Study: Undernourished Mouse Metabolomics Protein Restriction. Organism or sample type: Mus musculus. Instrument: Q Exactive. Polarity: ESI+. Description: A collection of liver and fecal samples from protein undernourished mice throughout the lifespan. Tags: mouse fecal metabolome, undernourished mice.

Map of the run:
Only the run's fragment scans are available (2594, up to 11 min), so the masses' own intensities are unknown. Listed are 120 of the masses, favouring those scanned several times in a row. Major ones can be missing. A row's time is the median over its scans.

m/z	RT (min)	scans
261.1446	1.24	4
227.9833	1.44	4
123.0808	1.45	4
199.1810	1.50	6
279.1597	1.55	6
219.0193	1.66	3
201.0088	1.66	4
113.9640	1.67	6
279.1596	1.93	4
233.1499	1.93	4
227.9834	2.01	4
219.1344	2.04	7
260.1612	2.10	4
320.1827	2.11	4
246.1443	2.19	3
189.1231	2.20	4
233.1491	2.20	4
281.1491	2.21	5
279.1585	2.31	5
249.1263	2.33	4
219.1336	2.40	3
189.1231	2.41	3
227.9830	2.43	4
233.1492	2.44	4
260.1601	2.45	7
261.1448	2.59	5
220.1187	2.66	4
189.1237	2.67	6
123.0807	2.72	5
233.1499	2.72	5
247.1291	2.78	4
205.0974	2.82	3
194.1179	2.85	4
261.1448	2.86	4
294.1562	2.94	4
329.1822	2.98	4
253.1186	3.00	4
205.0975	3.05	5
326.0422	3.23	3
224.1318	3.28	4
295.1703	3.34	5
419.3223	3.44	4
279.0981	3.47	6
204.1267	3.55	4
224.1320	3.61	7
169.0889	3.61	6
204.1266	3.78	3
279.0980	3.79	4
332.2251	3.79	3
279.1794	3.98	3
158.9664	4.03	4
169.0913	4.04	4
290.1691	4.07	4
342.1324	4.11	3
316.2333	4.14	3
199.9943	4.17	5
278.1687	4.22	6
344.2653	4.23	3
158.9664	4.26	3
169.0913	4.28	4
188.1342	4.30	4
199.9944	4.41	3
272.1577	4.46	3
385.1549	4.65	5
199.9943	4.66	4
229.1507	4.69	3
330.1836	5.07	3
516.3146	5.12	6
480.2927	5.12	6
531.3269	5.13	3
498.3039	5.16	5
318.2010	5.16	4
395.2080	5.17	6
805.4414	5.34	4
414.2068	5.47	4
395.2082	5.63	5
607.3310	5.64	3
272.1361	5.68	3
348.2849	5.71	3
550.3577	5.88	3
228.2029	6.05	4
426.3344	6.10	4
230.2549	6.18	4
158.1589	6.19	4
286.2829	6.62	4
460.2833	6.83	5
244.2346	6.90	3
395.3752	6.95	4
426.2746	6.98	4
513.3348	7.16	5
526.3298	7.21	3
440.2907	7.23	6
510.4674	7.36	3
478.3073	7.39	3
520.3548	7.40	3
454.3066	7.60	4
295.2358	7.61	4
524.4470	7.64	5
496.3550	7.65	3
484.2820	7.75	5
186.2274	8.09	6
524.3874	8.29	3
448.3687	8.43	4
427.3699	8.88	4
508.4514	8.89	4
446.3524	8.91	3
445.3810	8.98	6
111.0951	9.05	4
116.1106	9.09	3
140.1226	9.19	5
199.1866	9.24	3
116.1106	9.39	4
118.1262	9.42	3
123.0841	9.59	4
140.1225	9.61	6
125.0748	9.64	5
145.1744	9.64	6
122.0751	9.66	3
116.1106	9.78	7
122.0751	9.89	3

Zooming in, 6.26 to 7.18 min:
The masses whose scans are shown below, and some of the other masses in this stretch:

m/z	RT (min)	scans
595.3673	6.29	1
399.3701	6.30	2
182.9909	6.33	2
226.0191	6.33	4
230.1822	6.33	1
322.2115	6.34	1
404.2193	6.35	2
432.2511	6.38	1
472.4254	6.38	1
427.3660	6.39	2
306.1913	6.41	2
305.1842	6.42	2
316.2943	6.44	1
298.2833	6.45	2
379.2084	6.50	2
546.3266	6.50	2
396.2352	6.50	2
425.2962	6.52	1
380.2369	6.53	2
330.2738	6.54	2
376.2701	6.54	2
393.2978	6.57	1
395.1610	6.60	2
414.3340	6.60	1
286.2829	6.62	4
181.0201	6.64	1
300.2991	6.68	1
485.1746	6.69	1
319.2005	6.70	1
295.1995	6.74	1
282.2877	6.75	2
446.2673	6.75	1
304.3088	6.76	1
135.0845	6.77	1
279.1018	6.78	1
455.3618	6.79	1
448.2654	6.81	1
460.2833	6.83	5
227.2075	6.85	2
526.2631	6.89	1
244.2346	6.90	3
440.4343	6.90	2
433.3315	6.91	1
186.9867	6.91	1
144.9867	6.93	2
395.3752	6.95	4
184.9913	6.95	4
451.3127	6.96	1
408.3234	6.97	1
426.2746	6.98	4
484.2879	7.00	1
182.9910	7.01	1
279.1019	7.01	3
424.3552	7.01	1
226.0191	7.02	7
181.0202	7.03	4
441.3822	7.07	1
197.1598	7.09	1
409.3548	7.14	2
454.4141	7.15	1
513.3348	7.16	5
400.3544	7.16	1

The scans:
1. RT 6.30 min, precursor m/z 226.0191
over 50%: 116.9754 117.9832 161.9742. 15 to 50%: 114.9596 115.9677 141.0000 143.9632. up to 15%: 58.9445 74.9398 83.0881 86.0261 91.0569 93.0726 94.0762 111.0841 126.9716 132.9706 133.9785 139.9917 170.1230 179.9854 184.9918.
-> Reads as inorganic or metal-containing ion. Confidence 0.80.

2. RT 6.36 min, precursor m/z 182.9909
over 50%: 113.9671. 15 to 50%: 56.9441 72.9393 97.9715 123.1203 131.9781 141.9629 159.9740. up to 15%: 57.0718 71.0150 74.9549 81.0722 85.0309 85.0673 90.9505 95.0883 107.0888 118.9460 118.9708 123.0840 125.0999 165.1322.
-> Reads as inorganic or metal-containing ion. Confidence 0.80.

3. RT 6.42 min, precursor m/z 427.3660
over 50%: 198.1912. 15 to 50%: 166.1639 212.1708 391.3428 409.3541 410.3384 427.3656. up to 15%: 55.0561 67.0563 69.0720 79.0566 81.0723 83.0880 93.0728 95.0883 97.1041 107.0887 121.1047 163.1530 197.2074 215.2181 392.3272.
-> Precursor loses NH3 to 410.3384, H2O to 409.3541. Formula: undetermined. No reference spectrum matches.

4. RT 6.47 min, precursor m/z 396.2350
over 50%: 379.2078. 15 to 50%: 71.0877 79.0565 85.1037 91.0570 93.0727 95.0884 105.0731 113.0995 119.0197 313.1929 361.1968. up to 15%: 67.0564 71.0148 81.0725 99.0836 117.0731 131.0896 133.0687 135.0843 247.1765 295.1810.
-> Precursor loses NH3 to 379.2078, H2O + NH3 to 361.1968. Formula: undetermined. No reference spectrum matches.

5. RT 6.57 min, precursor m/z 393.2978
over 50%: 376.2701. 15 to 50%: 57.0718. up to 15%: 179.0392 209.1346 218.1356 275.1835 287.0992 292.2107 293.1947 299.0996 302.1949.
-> Precursor loses NH3 to 376.2701. Ranked ion formulas (unconfirmed): C19H41N2O6+ 0.19. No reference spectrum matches.

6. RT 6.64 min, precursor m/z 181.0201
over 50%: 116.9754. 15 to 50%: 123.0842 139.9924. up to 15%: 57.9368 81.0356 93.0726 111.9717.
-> Reads as inorganic or metal-containing ion. Confidence 0.80.

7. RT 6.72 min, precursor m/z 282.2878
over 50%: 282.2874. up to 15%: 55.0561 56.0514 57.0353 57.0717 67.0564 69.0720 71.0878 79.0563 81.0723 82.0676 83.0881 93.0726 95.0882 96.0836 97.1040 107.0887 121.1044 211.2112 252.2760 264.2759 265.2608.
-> Precursor loses NH3 to 265.2608, H2O to 264.2759, CH2O to 252.2760. Formula: undetermined. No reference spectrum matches.

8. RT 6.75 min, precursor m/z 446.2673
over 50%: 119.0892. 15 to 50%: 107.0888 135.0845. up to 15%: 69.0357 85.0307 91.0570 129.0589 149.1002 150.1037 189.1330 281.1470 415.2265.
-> Ion formula probably C24H41KNO4+. Another ion of the same compound would help confirm this. Some main peaks are unassigned, so the spectrum may be mixed.

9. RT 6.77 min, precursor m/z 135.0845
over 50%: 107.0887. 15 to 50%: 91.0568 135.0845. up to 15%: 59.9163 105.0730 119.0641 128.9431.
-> Precursor loses CO to 107.0887, CH2O to 105.0730. Formula: undetermined. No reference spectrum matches.

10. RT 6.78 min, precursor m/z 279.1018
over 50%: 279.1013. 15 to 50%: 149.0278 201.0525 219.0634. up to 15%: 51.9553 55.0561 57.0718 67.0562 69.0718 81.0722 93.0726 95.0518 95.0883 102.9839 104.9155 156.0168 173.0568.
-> Ion formula probably C10H19N2O5S+. The call may need more than this one scan.

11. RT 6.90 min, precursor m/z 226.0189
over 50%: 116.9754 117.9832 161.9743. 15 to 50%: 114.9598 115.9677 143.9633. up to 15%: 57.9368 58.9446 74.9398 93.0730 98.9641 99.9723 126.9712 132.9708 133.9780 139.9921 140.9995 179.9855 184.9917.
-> Reads as inorganic or metal-containing ion. Confidence 0.80.

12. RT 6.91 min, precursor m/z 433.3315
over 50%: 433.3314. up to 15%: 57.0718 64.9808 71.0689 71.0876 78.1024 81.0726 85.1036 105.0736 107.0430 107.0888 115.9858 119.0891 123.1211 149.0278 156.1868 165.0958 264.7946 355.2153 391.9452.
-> Ion formula probably C27H45O4+.

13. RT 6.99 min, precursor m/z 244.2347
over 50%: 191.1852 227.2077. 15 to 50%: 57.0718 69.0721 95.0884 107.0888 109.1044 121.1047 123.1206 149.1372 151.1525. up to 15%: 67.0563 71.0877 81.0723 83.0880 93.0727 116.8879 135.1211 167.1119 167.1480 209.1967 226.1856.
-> Precursor loses NH3 to 227.2077, H2O + NH3 to 209.1967. Formula: undetermined. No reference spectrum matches.

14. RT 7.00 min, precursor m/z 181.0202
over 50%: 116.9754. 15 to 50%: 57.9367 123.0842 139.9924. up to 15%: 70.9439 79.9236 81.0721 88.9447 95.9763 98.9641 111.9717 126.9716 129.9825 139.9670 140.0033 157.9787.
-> Reads as inorganic or metal-containing ion. Confidence 0.80.

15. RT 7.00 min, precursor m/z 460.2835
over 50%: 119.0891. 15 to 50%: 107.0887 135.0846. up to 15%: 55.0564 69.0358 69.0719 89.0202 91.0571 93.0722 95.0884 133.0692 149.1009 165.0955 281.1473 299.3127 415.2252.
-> Ion formula probably C23H43NO6P+. Another ion of the same compound would help confirm this. Some main peaks are unassigned, so the spectrum may be mixed.

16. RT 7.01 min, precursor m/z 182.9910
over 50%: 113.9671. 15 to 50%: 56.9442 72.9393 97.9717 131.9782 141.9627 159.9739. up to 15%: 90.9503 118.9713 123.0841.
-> Reads as inorganic or metal-containing ion. Confidence 0.80.

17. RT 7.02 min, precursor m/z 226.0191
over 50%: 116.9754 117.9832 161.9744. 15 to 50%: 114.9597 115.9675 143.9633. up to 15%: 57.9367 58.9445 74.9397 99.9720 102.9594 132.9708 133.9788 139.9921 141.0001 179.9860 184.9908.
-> Reads as inorganic or metal-containing ion. Confidence 0.80.

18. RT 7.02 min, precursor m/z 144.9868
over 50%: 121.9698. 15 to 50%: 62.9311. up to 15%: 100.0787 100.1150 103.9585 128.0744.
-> Reads as inorganic or metal-containing ion. Confidence 0.80.

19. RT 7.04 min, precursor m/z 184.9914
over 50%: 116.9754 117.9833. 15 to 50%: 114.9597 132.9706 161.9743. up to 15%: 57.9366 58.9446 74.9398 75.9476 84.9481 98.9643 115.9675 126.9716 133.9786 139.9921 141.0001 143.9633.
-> Reads as inorganic or metal-containing ion. Confidence 0.80.

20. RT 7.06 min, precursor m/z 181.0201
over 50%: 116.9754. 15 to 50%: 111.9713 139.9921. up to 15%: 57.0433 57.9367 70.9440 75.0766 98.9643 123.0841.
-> Reads as inorganic or metal-containing ion. Confidence 0.80.

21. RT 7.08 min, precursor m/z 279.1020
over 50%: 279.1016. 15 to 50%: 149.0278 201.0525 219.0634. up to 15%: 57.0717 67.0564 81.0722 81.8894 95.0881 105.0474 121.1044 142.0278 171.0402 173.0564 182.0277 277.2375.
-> Ion formula probably C10H19N2O5S+. The call may need more than this one scan.

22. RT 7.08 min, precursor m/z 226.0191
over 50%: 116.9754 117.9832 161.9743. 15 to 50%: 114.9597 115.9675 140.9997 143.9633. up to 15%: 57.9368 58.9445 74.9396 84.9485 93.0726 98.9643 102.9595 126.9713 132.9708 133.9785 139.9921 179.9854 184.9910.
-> Reads as inorganic or metal-containing ion. Confidence 0.80.

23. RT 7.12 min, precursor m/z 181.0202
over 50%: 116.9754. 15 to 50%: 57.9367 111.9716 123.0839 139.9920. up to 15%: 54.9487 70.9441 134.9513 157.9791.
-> Reads as inorganic or metal-containing ion. Confidence 0.80.

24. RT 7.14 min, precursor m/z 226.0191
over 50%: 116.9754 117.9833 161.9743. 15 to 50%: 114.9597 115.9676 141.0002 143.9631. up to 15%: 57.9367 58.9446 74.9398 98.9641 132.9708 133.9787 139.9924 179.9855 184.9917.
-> Reads as inorganic or metal-containing ion. Confidence 0.80.

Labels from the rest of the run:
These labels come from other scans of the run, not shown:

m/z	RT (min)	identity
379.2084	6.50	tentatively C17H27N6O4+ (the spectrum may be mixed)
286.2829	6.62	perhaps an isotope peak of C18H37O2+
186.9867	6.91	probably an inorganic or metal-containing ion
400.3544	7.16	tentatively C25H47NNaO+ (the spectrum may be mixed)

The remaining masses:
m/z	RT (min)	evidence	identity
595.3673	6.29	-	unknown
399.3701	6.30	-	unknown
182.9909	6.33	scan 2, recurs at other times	probably an inorganic or metal-containing ion (perhaps background, or a peak's tail)
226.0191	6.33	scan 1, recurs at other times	probably an inorganic or metal-containing ion (perhaps background, or a peak's tail)
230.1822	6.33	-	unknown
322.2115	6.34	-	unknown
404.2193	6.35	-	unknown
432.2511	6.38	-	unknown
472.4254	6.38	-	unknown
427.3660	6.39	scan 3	unknown
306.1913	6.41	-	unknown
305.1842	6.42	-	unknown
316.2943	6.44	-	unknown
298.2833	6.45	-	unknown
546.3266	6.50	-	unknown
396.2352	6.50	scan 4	unknown
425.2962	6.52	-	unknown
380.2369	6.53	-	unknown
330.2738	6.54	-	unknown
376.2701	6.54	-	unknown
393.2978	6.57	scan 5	unknown
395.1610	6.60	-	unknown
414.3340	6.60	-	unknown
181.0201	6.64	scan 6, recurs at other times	probably an inorganic or metal-containing ion (perhaps background, or a peak's tail)
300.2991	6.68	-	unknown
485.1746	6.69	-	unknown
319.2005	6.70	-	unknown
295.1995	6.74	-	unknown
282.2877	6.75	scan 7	unknown
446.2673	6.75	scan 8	tentatively C24H41KNO4+ (the spectrum may be mixed)
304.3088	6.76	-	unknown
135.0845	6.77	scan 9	unknown
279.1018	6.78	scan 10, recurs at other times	tentatively C10H19N2O5S+ (perhaps background, or a peak's tail)
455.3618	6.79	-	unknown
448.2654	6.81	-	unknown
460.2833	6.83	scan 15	tentatively C23H43NO6P+ (the spectrum may be mixed)
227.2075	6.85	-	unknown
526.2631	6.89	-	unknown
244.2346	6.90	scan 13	unknown
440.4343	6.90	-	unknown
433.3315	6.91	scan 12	tentatively C27H45O4+
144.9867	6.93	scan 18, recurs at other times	probably an inorganic or metal-containing ion (perhaps background, or a peak's tail)
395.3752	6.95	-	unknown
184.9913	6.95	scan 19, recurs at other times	probably an inorganic or metal-containing ion (perhaps background, or a peak's tail)
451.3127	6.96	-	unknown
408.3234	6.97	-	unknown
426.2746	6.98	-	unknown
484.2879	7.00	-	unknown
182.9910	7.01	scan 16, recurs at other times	probably an inorganic or metal-containing ion (perhaps background, or a peak's tail)
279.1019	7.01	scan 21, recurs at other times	tentatively C10H19N2O5S+ (perhaps background, or a peak's tail)
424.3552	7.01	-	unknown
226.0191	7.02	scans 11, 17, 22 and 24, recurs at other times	probably an inorganic or metal-containing ion (perhaps background, or a peak's tail)
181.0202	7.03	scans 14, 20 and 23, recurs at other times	probably an inorganic or metal-containing ion (perhaps background, or a peak's tail)
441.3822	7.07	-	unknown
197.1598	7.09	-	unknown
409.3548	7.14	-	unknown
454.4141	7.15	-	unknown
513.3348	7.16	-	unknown